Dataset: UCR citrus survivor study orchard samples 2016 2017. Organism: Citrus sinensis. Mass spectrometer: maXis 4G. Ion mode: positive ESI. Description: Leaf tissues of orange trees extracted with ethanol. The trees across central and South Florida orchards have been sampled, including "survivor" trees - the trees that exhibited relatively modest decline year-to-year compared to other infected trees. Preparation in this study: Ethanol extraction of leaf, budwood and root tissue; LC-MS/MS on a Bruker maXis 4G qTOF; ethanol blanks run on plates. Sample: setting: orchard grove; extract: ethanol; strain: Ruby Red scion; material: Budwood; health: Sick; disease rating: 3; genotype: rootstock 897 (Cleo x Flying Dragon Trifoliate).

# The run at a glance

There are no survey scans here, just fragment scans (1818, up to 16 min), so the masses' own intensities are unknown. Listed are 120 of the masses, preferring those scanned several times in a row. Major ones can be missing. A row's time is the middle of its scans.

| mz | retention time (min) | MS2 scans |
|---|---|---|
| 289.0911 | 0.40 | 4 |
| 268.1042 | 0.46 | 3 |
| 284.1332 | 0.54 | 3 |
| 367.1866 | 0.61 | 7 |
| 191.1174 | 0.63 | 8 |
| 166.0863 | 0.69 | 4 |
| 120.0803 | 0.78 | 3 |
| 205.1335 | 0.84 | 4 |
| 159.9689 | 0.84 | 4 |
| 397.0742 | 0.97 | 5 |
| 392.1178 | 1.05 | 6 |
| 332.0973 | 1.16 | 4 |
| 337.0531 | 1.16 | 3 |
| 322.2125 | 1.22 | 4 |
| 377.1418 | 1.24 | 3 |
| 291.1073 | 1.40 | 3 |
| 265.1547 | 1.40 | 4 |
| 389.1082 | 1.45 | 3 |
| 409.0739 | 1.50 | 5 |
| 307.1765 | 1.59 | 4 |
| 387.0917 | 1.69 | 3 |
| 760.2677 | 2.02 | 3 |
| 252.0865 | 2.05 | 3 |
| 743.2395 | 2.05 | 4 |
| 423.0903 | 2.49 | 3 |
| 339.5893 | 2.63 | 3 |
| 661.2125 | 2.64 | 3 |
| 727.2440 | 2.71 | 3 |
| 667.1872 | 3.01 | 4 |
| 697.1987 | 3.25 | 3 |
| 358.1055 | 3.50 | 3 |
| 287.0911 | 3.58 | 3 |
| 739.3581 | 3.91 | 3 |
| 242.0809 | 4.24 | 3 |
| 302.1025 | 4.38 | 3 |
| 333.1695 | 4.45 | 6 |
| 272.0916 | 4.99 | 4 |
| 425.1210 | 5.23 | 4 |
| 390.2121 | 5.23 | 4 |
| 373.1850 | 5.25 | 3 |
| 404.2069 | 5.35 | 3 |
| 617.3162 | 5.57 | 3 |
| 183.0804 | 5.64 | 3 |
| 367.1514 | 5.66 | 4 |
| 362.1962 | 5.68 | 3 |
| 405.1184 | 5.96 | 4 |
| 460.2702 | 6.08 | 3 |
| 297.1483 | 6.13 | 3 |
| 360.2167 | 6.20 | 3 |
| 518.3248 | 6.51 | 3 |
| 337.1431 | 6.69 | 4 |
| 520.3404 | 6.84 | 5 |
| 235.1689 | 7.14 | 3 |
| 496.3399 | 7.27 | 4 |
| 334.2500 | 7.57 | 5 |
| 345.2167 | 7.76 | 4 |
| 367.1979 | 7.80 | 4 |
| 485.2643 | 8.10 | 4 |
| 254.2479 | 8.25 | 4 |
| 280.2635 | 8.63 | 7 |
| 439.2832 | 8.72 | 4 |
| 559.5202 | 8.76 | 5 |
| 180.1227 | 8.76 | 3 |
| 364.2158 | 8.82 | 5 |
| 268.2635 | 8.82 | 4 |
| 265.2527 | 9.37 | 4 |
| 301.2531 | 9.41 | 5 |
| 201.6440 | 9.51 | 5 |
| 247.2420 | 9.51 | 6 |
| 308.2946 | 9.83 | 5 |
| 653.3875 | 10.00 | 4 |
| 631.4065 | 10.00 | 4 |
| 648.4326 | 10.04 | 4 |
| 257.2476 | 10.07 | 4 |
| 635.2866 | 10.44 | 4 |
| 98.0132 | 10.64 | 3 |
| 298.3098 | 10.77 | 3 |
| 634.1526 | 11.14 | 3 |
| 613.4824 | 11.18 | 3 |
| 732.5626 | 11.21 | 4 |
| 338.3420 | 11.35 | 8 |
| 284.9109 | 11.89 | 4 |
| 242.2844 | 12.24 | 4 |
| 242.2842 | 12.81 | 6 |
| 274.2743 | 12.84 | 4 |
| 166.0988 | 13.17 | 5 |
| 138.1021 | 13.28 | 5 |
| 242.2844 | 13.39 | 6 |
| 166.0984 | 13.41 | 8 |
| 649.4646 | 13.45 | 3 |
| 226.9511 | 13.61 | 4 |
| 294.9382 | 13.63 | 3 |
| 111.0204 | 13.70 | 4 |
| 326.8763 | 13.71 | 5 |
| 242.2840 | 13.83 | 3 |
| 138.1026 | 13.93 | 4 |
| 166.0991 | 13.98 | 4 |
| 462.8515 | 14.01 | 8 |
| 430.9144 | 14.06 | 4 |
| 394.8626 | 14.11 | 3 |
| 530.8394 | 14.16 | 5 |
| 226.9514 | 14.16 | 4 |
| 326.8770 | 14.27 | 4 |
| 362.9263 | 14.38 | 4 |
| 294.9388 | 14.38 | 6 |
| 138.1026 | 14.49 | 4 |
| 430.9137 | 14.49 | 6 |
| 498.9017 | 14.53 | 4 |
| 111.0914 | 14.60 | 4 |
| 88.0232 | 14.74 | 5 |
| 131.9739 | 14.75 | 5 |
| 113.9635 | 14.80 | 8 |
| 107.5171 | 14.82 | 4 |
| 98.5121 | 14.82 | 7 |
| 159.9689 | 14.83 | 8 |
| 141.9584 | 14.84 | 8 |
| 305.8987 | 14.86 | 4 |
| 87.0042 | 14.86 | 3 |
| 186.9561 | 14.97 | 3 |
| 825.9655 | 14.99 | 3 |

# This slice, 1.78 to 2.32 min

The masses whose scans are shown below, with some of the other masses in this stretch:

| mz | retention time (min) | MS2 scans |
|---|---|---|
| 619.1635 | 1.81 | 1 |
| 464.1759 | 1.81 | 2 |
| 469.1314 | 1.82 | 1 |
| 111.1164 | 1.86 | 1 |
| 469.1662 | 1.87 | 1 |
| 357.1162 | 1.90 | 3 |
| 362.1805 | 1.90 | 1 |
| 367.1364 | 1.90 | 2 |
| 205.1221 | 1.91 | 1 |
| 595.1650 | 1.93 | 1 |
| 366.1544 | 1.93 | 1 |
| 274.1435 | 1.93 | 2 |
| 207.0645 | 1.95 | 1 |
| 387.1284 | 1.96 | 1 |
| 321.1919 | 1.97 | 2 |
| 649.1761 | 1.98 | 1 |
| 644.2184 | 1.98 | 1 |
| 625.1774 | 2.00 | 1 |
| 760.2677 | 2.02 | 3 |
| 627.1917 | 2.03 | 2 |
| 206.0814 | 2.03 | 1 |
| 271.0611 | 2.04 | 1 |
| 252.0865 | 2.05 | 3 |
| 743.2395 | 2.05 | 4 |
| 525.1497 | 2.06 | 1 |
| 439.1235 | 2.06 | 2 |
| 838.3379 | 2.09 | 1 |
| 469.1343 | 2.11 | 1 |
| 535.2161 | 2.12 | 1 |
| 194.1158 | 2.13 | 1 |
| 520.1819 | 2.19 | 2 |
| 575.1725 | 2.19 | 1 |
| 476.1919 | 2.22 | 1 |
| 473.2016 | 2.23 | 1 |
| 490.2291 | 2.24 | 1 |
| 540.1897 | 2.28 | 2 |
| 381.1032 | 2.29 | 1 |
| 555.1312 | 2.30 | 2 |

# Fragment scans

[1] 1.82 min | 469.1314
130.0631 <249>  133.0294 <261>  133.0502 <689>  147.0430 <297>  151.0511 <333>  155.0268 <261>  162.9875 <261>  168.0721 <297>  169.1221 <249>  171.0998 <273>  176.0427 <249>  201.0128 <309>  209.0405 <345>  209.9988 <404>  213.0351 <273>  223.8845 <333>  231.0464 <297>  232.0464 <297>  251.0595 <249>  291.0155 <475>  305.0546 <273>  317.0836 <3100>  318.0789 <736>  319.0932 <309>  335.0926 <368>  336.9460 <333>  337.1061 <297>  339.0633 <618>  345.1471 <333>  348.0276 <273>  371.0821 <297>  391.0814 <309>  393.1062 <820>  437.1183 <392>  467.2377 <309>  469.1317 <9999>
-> C19H26NaO12+; most likely C19H26O12 as [M+Na]+. No structure assigned. This scan alone may not settle the call. Confidence 0.89.
Assigned peaks: m/z 469.1317 C19H26NaO12+ precursor; m/z 317.0836 C11H18NaO9+ (loss of C8H8O3); m/z 231.0464 C7H12NaO7+; m/z 171.0998 C7H16NaO3+; m/z 169.1221 C10H17O2+; m/z 162.9875 C4H3O7+; m/z 147.0430 C9H7O2+; m/z 133.0502 C5H9O4+

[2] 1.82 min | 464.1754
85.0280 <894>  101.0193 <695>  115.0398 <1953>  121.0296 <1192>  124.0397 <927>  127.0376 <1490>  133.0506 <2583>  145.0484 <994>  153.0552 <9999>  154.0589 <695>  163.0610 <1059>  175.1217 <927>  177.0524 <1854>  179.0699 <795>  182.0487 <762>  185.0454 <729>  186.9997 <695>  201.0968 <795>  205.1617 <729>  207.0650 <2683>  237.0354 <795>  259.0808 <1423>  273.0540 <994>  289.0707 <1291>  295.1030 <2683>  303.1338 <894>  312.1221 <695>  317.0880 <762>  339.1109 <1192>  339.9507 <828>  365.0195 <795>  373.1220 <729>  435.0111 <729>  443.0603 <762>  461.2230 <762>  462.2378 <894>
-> Appears at about the same time as scan 1, and the two masses fit one molecule, C19H26O12, as [M+Na]+ there and [M+NH4]+ here. Tentatively Gaultherin, COC(=O)c1ccccc1OC1OC(COC2OCC(O)C(O)C2O)C(O)C(O)C1O or a related isomer (C19H26O12, [M+NH4]+). Confidence 0.58.
Candidates for C19H26O12 [M+NH4]+, with the chance of each: Gaultherin, COC(=O)c1ccccc1OC1OC(COC2OCC(O)C(O)C2O)C(O)C(O)C1O 0.19; COC(=O)c1ccccc1OC1OC(COC2OC(CO)C(O)C2O)C(O)C(O)C1O 0.04; COC(=O)c1ccccc1OC1OC(COC2OCC(O)(CO)C2O)C(O)C(O)C1O 0.04; none of these 0.73
Assigned peaks: m/z 312.1221 C18H18NO4+; m/z 295.1030 C11H19O9+ (loss of C8H11NO3); m/z 259.0808 C11H15O7+; m/z 207.0650 C11H11O4+; m/z 179.0699 C10H11O3+; m/z 153.0552 C8H9O3+; m/z 145.0484 C6H9O4+; m/z 115.0398 C5H7O3+; m/z 85.0280 C4H5O2+

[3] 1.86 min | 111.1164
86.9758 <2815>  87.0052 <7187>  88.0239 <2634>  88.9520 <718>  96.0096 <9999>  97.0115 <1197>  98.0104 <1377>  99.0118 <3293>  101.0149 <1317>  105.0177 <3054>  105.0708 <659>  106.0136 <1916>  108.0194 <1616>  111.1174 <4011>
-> No confident formula. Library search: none.

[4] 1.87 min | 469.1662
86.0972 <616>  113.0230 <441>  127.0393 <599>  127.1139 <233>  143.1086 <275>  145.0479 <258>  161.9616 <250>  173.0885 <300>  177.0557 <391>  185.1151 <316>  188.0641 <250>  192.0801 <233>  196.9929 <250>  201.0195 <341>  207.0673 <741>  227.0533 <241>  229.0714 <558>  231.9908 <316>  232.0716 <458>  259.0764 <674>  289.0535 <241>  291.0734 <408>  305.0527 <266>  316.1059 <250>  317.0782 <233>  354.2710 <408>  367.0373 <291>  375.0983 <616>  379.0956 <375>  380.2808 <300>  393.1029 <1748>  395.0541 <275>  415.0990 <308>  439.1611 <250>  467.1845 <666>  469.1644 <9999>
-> By mass alone: 127.0393 C6H7O3+, 113.0230 C5H5O3+. No confident formula. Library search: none.

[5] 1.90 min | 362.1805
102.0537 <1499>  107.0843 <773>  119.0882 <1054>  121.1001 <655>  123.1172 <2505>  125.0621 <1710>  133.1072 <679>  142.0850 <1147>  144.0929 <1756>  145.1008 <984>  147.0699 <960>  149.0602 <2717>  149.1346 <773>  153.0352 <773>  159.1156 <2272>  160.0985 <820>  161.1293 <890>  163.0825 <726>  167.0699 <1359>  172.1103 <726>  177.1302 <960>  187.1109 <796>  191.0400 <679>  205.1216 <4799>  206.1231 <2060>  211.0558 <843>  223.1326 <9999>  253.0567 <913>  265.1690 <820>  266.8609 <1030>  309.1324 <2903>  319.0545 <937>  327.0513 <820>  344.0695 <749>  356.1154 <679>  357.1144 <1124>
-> Tentative composition C16H28NO8+. Confidence 0.82.
Assigned peaks: m/z 309.1324 C16H21O6+ (loss of 2 H2O + NH3); m/z 223.1326 C13H19O3+ (loss of C3H9NO5); m/z 205.1216 C13H17O2+; m/z 187.1109 C13H15O+; m/z 167.0699 C9H11O3+ (loss of C7H17NO5); m/z 159.1156 C12H15+; m/z 149.0602 C9H9O2+; m/z 145.1008 C11H13+; m/z 144.0929 C11H12+•; m/z 123.1172 C9H15+; m/z 121.1001 C9H13+

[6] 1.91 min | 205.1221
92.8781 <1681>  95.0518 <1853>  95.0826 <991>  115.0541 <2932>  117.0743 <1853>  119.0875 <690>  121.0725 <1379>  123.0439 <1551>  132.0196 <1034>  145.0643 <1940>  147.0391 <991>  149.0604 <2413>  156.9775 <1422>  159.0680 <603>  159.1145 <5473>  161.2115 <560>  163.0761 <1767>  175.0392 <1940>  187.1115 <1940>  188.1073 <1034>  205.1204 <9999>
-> Mass differences fit H2O to 187.1115, C3H6 to 163.0761, C4H8 to 149.0604. By mass alone: 123.0439 C7H7O2+, 115.0541 C9H7+. No confident formula. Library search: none.

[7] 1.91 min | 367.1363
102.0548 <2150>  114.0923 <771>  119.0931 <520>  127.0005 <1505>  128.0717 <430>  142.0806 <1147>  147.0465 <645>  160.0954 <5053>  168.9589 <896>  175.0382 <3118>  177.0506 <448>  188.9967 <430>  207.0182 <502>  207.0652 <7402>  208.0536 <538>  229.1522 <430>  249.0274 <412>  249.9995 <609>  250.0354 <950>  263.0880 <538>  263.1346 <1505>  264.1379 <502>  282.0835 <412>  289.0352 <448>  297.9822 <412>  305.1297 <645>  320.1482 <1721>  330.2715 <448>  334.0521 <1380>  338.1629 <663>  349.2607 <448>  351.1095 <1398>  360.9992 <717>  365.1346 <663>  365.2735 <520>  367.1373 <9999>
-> Tentative composition C16H24NaO8+.

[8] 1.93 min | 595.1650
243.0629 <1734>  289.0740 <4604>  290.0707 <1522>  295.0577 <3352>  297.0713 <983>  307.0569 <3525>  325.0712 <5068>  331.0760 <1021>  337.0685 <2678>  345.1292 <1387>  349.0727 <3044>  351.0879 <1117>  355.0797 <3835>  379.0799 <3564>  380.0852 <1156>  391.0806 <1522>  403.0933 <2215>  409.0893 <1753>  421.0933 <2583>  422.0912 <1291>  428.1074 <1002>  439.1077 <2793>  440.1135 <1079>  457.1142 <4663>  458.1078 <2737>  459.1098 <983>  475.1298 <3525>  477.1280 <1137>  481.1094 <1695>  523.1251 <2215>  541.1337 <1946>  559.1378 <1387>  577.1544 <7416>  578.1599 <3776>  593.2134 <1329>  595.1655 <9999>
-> The ion is C27H31O15+.

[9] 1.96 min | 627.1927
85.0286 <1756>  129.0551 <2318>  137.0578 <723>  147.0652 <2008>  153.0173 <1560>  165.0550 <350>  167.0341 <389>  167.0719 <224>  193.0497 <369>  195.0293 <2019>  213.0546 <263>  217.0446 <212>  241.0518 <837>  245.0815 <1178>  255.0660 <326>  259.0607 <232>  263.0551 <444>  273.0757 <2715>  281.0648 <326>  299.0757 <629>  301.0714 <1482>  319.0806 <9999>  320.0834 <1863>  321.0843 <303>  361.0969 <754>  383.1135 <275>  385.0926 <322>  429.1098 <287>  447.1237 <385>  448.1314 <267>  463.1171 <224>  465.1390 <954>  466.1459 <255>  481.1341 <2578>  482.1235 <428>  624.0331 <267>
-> Tentatively COc1cc(C2Oc3cc(O)cc(O)c3C(=O)C2OC2OC(COC3OC(C)C(O)C(O)C3O)C(O)C(O)C2O)ccc1O or a related isomer (C28H34O16, [M+H]+). Confidence 0.52.
Candidates for C28H34O16 [M+H]+, with the chance of each: COc1cc(C2Oc3cc(O)cc(O)c3C(=O)C2OC2OC(COC3OC(C)C(O)C(O)C3O)C(O)C(O)C2O)ccc1O 0.08; COc1ccc(C2Oc3cc(OC4OC(CO)C(O)C(O)C4OC4OC(C)C(O)C(O)C4O)cc(O)c3C(=O)C2O)cc1O 0.07; none of these 0.85
Assigned peaks: m/z 481.1341 C22H25O12+ (loss of C6H10O4); m/z 465.1390 C22H25O11+ (loss of C6H10O5); m/z 361.0969 C11H21O13+; m/z 319.0806 C16H15O7+; m/z 301.0714 C16H13O6+; m/z 299.0757 C13H15O8+; m/z 273.0757 C15H13O5+; m/z 263.0551 C13H11O6+; m/z 195.0293 C9H7O5+; m/z 153.0173 C7H5O4+; m/z 147.0652 C6H11O4+; m/z 129.0551 C6H9O3+; m/z 85.0286 C4H5O2+

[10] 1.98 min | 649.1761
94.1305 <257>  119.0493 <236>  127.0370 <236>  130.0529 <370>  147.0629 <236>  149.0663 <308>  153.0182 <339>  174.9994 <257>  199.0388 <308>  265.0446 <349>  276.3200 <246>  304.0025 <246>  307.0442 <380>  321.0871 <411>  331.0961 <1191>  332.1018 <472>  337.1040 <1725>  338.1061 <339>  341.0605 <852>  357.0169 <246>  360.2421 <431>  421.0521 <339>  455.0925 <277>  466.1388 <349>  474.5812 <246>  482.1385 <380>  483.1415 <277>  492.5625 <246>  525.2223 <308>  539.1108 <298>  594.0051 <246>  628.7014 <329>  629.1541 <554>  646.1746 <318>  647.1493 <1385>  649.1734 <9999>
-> Comes out with scan 9, and the two masses fit one molecule, C28H34O16, as [M+H]+ there and [M+Na]+ here. The ion is then C28H34NaO16+.
Assigned peaks: m/z 649.1734 C28H34NaO16+ precursor; m/z 482.1385 C20H27NaO12+•; m/z 455.0925 C21H20NaO10+ (loss of C7H14O6); m/z 337.1040 C18H18NaO5+; m/z 331.0961 C21H15O4+; m/z 307.0442 C14H11O8+; m/z 304.0025 C8H9NaO11+•; m/z 199.0388 C12H7O3+; m/z 174.9994 C7H4NaO4+; m/z 153.0182 C7H5O4+; m/z 127.0370 C4H8NaO3+; m/z 119.0493 C8H7O+

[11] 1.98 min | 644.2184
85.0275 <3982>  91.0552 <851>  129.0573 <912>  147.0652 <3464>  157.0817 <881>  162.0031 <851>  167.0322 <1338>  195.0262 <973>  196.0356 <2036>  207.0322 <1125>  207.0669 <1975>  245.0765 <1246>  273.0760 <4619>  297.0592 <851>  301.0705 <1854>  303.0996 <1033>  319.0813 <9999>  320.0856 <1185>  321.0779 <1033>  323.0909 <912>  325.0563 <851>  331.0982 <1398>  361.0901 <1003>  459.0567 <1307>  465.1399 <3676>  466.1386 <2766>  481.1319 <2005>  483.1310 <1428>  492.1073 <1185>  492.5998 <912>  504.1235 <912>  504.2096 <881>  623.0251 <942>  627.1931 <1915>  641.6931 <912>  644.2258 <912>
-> Comes out with scan 9, and the two masses fit one molecule, C28H34O16, as [M+H]+ there and [M+NH4]+ here. So this ion is probably C28H38NO16+.
Assigned peaks: m/z 627.1931 C28H35O16+ (loss of NH3); m/z 481.1319 C22H25O12+ (loss of C6H13NO4); m/z 466.1386 C14H28NO16+ (loss of C14H10); m/z 465.1399 C22H25O11+ (loss of C6H13NO5); m/z 361.0901 C18H17O8+; m/z 331.0982 C24H13NO+•; m/z 323.0909 C19H15O5+; m/z 319.0813 C16H15O7+; m/z 301.0705 C16H13O6+; m/z 297.0592 C13H13O8+; m/z 273.0760 C15H13O5+; m/z 207.0669 C14H9NO+•; m/z 196.0356 C9H8O5+•; m/z 162.0031 C4H4NO6+; m/z 147.0652 C6H11O4+; m/z 85.0275 C4H5O2+

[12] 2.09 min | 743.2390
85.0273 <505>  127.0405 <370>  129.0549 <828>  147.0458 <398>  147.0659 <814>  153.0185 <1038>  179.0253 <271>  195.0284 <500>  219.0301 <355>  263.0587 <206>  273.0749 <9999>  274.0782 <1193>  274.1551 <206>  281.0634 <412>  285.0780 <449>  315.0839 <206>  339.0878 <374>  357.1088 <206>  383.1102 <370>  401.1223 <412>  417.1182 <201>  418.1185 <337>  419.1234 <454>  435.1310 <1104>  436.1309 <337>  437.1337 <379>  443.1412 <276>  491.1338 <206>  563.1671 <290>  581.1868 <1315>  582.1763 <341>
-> C33H43O19+; most likely C33H42O19 as [M+H]+. No structure assigned. Confidence 0.96.
Assigned peaks: m/z 581.1868 C27H33O14+ (loss of C6H10O5); m/z 401.1223 C21H21O8+; m/z 273.0749 C15H13O5+; m/z 195.0284 C9H7O5+; m/z 153.0185 C7H5O4+; m/z 147.0659 C6H11O4+; m/z 129.0549 C6H9O3+; m/z 85.0273 C4H5O2+

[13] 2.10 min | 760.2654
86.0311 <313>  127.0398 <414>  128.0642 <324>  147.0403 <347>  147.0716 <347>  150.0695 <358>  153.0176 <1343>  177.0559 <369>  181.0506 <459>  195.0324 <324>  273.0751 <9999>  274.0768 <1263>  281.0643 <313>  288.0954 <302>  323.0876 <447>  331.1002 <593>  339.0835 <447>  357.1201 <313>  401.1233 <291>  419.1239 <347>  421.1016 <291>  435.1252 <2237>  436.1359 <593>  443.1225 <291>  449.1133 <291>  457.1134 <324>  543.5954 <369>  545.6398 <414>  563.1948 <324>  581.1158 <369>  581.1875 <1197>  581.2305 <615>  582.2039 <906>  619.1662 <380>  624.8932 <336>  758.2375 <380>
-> Elutes with scan 12, and together they fit one molecule, C33H42O19, as [M+H]+ there and [M+NH4]+ here. That would make the ion C33H46NO19+.
Candidates for C33H42O19 [M+NH4]+, with the chance of each: CC1OC(OCC2OC(Oc3cc(O)c4c(c3)OC(c3ccc(OC5OC(CO)C(O)C(O)C5O)cc3)CC4=O)C(O)C(O)C2O)C(O)C(O)C1O 0.08; CC1OC(OC2C(Oc3cc(O)c4c(c3)OC(c3ccc(O)cc3)CC4=O)OC(CO)C(O)C2O)C(O)C(O)C1OC1OC(CO)C(O)C(O)C1O 0.08; CC1OC(OC2C(Oc3cc(O)c4c(c3)OC(c3ccc(OC5OC(CO)C(O)C(O)C5O)cc3)CC4=O)OC(CO)C(O)C2O)C(O)C(O)C1O 0.07; CC1OC(OC2C(Oc3cc(O)c4c(c3)OC(c3ccc(O)cc3)CC4=O)OC(CO)C(O)C2O)C(OC2OC(CO)C(O)C(O)C2O)C(O)C1O 0.05; CC1OC(OCC2OC(Oc3cc(O)c4c(c3)OC(c3ccc(O)cc3)CC4=O)C(OC3OC(CO)C(O)C(O)C3O)C(O)C2O)C(O)C(O)C1O (in silico) 0.05; none of these 0.67
Assigned peaks: m/z 582.2039 C23H36NO16+ (loss of C10H10O3); m/z 581.1875 C27H33O14+ (loss of C6H13NO5); m/z 273.0751 C15H13O5+; m/z 153.0176 C7H5O4+

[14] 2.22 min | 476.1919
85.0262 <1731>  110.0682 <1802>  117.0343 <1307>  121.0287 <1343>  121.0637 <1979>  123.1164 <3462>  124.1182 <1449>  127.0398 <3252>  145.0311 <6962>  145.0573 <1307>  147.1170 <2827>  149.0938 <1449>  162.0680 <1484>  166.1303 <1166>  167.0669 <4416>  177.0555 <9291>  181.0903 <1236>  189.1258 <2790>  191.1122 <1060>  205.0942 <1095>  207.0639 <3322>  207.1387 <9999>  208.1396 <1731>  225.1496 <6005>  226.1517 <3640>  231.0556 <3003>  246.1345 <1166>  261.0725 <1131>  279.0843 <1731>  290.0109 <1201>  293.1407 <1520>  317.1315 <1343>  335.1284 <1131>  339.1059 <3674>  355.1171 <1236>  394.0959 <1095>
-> By mass alone: 147.1170 C11H15+, 123.1164 C9H15+. No confident formula. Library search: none.

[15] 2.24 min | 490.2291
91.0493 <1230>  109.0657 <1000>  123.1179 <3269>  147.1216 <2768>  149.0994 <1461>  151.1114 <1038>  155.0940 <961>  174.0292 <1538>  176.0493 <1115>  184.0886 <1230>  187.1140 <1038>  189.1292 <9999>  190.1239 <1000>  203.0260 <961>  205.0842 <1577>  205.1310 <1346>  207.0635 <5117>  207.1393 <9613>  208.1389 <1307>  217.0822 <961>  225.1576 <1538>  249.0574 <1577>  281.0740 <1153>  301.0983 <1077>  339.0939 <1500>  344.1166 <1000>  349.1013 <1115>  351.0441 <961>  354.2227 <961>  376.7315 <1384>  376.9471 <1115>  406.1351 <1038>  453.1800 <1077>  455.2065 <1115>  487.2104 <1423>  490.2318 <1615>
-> Tentative composition C22H36NO11+. This scan alone may not settle the call.

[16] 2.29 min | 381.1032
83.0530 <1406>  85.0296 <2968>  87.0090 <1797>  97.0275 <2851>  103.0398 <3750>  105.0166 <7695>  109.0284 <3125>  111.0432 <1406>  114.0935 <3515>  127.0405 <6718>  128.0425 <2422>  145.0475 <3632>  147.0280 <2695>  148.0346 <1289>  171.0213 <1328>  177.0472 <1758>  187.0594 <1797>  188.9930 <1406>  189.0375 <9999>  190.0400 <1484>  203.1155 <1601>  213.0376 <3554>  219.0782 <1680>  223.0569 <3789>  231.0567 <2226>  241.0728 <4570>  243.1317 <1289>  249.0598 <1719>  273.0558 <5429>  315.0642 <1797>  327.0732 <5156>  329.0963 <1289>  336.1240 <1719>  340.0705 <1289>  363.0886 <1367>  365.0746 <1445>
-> Tentative composition C14H21O12+. This scan alone may not settle the call.

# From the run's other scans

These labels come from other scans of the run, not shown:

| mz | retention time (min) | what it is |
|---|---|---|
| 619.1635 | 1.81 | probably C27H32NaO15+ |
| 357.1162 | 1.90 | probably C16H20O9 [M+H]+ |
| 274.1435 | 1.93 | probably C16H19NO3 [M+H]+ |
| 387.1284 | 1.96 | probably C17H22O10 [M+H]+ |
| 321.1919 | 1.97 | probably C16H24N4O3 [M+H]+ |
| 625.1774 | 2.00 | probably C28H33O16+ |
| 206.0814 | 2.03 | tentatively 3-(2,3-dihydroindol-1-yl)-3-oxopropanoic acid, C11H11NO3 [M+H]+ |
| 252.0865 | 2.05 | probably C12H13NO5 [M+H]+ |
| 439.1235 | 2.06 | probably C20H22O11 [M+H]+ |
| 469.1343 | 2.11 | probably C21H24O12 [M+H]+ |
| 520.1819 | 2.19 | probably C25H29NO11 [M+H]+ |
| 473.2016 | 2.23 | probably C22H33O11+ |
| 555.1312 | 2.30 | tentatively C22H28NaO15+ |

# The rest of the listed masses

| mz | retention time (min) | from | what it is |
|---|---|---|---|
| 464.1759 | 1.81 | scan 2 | tentatively Gaultherin or an isomer, C19H26O12 [M+NH4]+ |
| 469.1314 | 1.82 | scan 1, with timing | probably [M+Na]+ of the molecule that gives 464.1759 (tentatively Gaultherin or an isomer) |
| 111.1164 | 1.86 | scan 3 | no label |
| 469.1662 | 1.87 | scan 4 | no label |
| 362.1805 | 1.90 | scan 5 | tentatively C16H28NO8+ |
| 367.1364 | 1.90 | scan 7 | tentatively C16H24NaO8+ |
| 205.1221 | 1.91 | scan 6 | no label |
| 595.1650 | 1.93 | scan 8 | probably C27H31O15+ |
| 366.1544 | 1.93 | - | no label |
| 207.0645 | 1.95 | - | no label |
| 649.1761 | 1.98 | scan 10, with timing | probably [M+Na]+ of the molecule that gives 627.1917 (C28H34O16) |
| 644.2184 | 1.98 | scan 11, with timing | probably [M+NH4]+ of the molecule that gives 627.1917 (C28H34O16) |
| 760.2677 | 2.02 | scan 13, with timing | probably [M+NH4]+ of the molecule that gives 743.2395 (C33H42O19) |
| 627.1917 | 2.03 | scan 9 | tentatively COc1cc(C2Oc3cc(O)cc(O)c3C(=O)C2OC2OC(COC3OC(C)C(O)C(O)C3O)C(O)C(O)C2O)ccc1O or an isomer, C28H34O16 [M+H]+ |
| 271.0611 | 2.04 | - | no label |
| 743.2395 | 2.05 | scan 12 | probably C33H42O19 [M+H]+ |
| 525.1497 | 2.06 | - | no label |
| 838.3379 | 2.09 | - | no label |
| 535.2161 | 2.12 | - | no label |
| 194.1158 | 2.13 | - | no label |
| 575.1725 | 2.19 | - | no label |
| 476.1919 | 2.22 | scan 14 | no label |
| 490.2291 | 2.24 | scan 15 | tentatively C22H36NO11+ |
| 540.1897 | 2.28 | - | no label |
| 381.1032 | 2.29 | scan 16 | tentatively C14H21O12+ |

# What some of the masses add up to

- At 1.81 min, 2 masses probably come from one molecule, tentatively Gaultherin or an isomer (C19H26O12): 464.1759 [M+NH4]+ and 469.1314 [M+Na]+.
- At 2.03 min, 3 masses probably come from one molecule, tentatively COc1cc(C2Oc3cc(O)cc(O)c3C(=O)C2OC2OC(COC3OC(C)C(O)C(O)C3O)C(O)C(O)C2O)ccc1O or an isomer (C28H34O16): 627.1917 [M+H]+, 649.1761 [M+Na]+ and 644.2184 [M+NH4]+.
- At 2.05 min, 2 masses probably come from one molecule, C33H42O19: 743.2395 [M+H]+ and 760.2677 [M+NH4]+.